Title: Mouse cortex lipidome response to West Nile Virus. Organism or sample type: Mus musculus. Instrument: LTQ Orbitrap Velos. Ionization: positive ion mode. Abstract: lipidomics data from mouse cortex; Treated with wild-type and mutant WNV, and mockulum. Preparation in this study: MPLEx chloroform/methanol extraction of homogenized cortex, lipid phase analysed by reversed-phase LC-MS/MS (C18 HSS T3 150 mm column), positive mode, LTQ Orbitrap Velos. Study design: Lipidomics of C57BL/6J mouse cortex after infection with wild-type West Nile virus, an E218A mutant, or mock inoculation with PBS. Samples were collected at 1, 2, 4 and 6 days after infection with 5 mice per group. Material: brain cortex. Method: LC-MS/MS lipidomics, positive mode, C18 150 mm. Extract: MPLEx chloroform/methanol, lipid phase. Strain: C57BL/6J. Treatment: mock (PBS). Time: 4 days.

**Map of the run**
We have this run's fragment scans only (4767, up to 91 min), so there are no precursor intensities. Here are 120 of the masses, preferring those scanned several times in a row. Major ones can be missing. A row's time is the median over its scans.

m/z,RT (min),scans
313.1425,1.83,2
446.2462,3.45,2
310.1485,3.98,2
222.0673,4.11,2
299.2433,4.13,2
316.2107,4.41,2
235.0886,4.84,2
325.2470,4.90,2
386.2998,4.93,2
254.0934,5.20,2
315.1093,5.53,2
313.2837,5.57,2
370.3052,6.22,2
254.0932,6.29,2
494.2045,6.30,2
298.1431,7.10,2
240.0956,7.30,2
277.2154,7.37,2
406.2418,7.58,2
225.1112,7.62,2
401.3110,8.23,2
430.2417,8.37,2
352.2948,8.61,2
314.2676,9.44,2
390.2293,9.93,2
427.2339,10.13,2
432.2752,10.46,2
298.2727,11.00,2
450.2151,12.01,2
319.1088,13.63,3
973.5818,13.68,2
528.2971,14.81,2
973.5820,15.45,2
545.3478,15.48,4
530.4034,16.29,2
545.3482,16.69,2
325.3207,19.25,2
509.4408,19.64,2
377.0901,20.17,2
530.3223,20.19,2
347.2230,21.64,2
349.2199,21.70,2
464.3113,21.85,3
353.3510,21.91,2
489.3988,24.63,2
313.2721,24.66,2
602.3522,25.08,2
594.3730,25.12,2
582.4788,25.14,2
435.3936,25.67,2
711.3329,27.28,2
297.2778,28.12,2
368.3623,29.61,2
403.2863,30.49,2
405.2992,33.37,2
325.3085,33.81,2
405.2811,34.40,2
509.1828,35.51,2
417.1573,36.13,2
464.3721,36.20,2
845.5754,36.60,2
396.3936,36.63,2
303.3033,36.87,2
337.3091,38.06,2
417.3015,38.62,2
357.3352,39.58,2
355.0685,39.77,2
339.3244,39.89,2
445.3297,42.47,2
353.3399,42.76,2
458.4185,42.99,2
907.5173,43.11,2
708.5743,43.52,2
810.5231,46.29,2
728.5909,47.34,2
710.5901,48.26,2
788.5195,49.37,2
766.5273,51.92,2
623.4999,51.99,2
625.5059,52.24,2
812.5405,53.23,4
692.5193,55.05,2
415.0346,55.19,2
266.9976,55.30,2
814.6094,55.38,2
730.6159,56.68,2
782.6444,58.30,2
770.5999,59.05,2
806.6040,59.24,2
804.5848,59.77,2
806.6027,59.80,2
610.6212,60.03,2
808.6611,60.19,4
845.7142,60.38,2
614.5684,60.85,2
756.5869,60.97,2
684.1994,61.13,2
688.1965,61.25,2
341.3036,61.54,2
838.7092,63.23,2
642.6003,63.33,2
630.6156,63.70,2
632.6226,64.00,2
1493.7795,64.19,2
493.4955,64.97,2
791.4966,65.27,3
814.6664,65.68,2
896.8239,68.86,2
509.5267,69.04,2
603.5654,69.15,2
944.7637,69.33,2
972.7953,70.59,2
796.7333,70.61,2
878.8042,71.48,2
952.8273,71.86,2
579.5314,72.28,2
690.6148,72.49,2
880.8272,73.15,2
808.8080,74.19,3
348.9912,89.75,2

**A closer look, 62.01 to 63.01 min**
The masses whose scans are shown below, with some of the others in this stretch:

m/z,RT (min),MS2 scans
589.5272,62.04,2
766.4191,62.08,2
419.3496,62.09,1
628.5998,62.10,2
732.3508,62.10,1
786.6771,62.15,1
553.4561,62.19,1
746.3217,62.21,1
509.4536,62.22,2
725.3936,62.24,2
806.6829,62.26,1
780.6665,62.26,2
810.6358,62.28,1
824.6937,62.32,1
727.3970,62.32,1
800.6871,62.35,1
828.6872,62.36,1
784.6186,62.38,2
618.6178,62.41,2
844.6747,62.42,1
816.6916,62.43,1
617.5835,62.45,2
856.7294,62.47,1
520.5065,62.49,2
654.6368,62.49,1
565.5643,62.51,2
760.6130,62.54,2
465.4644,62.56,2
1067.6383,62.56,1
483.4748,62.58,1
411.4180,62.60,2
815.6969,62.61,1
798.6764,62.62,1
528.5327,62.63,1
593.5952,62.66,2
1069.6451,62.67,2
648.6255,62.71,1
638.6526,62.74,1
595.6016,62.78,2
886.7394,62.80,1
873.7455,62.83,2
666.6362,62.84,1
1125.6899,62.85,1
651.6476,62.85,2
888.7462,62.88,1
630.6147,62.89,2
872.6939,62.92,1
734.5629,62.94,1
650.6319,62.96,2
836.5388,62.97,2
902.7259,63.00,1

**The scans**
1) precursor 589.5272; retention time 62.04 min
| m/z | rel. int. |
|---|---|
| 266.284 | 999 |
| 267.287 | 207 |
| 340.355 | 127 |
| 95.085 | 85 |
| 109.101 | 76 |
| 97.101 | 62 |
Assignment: Tentative composition C37H69N2O3+. This ion alone may not settle the call.

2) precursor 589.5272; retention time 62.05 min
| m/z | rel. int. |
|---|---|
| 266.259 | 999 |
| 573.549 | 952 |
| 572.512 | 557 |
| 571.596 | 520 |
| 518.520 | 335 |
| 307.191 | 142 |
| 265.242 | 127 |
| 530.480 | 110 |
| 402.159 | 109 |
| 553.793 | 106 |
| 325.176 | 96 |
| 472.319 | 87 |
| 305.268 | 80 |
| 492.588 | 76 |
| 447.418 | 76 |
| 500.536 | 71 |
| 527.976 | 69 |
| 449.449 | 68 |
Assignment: Tentative composition C37H69N2O3+. This ion alone may not settle the call.

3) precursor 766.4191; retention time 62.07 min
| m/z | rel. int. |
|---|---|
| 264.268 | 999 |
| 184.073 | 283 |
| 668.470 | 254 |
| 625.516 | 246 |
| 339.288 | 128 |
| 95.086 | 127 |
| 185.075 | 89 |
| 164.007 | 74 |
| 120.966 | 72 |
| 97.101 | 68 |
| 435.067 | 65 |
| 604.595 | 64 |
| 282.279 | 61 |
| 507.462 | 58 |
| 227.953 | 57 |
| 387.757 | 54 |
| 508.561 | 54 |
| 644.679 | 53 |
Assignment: Small ions: 97.101 C7H13+, 95.086 C7H11+.

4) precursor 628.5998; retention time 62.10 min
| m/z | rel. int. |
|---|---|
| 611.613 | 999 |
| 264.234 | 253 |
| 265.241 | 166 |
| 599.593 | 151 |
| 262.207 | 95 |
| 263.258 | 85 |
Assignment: Ion formula C42H78NO2+; adduct and structure open. This scan alone may not settle the call. Much of the strong signal is not assigned to this ion.

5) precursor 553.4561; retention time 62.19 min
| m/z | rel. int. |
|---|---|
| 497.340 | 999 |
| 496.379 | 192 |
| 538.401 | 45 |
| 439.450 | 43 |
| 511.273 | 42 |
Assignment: Tentative composition C35H62NaO3+. This ion alone may not settle the call.

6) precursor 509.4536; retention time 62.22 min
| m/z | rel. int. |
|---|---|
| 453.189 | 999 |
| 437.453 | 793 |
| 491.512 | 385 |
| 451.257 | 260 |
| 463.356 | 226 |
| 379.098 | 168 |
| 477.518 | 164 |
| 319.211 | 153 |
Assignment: Tentative composition C32H61O4+. This scan alone may not settle the call.

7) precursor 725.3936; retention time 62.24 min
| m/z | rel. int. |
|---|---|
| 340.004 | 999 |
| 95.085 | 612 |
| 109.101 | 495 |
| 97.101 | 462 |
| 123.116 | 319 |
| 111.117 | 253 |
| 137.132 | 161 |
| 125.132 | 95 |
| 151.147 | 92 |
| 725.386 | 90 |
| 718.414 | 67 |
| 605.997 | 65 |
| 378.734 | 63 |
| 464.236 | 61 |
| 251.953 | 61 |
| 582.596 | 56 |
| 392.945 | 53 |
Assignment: Small ions: 123.116 C9H15+, 111.117 C8H15+, 109.101 C8H13+, 97.101 C7H13+, 95.085 C7H11+.

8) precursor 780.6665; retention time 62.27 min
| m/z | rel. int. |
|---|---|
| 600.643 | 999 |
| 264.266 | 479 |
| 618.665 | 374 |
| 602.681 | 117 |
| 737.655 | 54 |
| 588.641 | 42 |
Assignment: Likely formula C47H91NO8 ([M+H-H2O]+, ion C47H90NO7+). Likely class: Sphingolipids. This scan alone may not settle the call.

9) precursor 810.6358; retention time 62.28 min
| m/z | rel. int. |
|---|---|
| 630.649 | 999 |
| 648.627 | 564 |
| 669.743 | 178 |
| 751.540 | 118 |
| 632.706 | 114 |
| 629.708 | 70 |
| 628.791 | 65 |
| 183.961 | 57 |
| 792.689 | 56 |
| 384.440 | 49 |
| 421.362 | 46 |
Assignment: Tentative composition C47H89NO7P+. This scan alone may not settle the call.

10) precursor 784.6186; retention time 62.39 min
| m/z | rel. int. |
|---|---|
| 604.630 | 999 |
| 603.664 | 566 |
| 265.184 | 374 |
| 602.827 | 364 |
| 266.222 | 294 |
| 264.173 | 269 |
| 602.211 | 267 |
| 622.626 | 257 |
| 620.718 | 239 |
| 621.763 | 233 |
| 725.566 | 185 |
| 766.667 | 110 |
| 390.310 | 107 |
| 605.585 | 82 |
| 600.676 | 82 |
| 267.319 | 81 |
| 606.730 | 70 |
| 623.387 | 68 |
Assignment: Tentative composition C45H87NO7P+.

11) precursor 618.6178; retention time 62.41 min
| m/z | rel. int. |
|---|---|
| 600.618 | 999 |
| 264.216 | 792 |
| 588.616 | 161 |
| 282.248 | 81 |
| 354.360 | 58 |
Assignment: Tentative composition C41H80NO2+. This scan alone may not settle the call. Much of the strong signal is not assigned to this ion.

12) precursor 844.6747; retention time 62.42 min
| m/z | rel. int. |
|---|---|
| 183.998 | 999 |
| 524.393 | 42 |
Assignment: Tentative composition C48H95NO8P+. Much of the strong signal is not assigned to this ion.

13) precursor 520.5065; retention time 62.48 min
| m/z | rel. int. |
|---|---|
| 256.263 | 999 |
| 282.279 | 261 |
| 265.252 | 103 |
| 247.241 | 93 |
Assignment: Peaks explained: 282.279 C18H36NO+, 265.252 C18H33O+, 256.263 C16H34NO+. Tentatively N-hexadecanoyloctadec-9-enamide, CCCCCCCCC=CCCCCCCCC(=O)NC(=O)CCCCCCCCCCCCCCC or a related isomer (C34H65NO2, [M+H]+). Likely class: Fatty Acyls.

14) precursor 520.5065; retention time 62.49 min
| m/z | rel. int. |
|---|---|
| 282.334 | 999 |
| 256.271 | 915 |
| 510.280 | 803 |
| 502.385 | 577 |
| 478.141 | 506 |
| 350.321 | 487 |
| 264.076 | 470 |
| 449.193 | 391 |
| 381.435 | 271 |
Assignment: Ion formula C34H66NO2+; adduct and structure open. This scan alone may not settle the call.

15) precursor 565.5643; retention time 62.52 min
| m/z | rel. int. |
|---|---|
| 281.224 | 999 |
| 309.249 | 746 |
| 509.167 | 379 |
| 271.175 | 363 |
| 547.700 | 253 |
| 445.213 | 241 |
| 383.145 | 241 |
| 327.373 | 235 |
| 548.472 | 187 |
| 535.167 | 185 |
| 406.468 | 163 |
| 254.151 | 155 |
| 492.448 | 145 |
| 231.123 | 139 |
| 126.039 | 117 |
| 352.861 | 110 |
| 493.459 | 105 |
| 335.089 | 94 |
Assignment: Ion formula C36H73N2O2+; adduct and structure open. This scan alone may not settle the call.

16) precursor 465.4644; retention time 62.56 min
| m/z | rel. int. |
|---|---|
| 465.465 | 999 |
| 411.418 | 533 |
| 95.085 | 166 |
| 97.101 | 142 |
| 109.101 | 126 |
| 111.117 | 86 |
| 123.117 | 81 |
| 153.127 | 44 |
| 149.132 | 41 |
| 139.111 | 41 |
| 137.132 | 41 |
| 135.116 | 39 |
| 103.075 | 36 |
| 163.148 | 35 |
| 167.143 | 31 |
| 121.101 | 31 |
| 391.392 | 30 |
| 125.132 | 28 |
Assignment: Tentative composition C31H61O2+. This ion alone may not settle the call.

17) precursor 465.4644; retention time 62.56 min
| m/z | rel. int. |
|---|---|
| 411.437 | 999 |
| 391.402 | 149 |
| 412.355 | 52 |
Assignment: Tentative composition C31H61O2+. This ion alone may not settle the call.

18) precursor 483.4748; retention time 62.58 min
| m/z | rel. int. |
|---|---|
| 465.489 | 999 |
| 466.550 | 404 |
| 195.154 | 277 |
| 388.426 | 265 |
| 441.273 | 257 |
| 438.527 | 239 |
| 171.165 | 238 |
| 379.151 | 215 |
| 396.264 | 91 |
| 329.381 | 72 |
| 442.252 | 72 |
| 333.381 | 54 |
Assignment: Tentative composition C31H63O3+. This scan alone may not settle the call.

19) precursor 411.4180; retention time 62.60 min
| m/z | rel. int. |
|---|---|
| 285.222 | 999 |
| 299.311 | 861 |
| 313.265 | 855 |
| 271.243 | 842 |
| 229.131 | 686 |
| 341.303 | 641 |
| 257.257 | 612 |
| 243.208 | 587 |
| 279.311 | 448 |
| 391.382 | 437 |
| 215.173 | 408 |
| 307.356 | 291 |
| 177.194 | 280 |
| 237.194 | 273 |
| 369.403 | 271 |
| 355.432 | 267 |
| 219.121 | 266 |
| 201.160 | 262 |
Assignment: Tentative composition C27H55O2+. This scan alone may not settle the call. Much of the strong signal is not assigned to this ion.

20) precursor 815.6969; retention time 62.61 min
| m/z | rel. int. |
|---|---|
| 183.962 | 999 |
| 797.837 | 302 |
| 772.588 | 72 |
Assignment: Tentative composition C47H96N2O6P+. Much of the strong signal is not assigned to this ion.

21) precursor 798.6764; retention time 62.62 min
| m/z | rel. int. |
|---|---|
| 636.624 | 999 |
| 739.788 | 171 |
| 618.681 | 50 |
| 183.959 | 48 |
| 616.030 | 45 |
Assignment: Mass differences fit C6H10O5 to 636.624. Ion formula C47H92NO8+; adduct and structure open. This scan alone may not settle the call.

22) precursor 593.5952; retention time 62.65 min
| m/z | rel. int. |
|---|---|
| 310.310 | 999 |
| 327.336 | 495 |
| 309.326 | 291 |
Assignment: [M+H]+ of C38H76N2O2; probably CCCCCCCCCCCCCCCCCC(=O)NCCNC(=O)CCCCCCCCCCCCCCCCC or a near isomer. Likely class: Fatty Acyls.

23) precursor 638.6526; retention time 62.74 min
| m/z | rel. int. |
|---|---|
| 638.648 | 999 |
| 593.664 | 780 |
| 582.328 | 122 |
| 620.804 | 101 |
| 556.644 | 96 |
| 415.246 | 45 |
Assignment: Likely inorganic or metal-containing ion.

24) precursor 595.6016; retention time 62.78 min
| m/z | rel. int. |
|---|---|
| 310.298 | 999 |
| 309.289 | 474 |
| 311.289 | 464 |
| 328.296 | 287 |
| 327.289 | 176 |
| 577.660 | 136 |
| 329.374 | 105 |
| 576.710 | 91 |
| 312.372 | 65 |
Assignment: Tentative composition C38H77N2O2+. What was isolated is the M+2 isotope of that ion.

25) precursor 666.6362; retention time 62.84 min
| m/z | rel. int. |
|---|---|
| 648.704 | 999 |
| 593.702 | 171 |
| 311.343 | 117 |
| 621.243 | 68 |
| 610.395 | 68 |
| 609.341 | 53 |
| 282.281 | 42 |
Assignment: Tentative composition C42H84NO4+. Much of the strong signal is not assigned to this ion.

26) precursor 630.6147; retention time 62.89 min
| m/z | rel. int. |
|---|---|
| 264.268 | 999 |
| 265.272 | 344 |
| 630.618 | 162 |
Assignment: Likely formula C42H81NO3 ([M+H-H2O]+, ion C42H80NO2+). Likely class: Sphingolipids.

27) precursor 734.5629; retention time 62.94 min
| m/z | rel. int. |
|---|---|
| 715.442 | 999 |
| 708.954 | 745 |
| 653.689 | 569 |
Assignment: Tentative composition C40H81NO8P+. This scan alone may not settle the call.

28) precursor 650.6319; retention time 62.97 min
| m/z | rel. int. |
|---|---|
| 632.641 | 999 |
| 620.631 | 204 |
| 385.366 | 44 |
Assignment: Likely inorganic or metal-containing ion.

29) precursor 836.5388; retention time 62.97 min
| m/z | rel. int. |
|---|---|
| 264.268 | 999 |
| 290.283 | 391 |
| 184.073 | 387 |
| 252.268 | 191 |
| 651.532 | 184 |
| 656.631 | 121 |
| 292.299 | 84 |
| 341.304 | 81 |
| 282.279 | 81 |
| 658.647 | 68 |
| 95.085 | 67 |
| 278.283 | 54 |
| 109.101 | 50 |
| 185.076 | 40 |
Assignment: Fragments: 290.283 C20H36N+, 264.268 C18H34N+. Likely the lipid PS 40:6 (C46H78NO10P, [M+H]+).

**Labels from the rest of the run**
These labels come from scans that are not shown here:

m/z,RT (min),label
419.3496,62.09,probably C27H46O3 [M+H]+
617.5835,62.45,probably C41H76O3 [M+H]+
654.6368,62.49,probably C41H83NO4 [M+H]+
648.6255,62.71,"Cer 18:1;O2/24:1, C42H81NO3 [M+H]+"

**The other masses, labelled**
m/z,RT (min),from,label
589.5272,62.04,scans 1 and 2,tentatively C37H69N2O3+
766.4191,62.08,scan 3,not assigned
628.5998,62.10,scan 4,probably C42H78NO2+ (the spectrum may be mixed)
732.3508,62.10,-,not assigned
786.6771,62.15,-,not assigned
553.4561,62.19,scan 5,tentatively C35H62NaO3+
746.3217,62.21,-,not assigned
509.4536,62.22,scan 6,tentatively C32H61O4+
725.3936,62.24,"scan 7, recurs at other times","not assigned (perhaps background, or a peak's tail)"
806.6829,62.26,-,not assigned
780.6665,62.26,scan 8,probably C47H91NO8 [M+H-H2O]+
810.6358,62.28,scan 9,tentatively C47H89NO7P+
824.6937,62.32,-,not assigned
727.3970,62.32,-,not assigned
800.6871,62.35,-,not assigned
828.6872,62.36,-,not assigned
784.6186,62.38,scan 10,tentatively C45H87NO7P+
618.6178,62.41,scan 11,tentatively C41H80NO2+ (the spectrum may be mixed)
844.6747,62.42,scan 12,tentatively C48H95NO8P+ (the spectrum may be mixed)
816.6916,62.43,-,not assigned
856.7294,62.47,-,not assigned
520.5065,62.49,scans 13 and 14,"tentatively N-hexadecanoyloctadec-9-enamide or an isomer, C34H65NO2 [M+H]+, usually a lab contaminant"
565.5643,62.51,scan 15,probably C36H73N2O2+
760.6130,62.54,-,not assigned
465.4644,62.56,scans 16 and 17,tentatively C31H61O2+
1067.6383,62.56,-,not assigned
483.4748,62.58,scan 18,tentatively C31H63O3+
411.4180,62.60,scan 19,tentatively C27H55O2+ (the spectrum may be mixed)
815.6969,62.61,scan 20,tentatively C47H96N2O6P+ (the spectrum may be mixed)
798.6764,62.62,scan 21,probably C47H92NO8+
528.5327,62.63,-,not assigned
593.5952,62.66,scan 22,"likely CCCCCCCCCCCCCCCCCC(=O)NCCNC(=O)CCCCCCCCCCCCCCCCC or an isomer, C38H76N2O2 [M+H]+, usually a lab contaminant"
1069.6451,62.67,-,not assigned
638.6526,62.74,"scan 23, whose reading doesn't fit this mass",not assigned
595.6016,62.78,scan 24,perhaps an isotope peak of C38H77N2O2+
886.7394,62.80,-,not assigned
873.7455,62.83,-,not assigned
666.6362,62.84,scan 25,tentatively C42H84NO4+ (the spectrum may be mixed)
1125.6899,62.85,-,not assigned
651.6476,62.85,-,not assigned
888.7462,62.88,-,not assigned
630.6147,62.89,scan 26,probably C42H81NO3 [M+H-H2O]+
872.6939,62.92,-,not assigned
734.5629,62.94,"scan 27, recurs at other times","tentatively C40H81NO8P+ (perhaps background, or a peak's tail)"
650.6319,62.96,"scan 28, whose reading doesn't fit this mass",not assigned
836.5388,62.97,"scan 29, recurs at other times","likely PS 40:6, C46H78NO10P [M+H]+ (perhaps background, or a peak's tail)"
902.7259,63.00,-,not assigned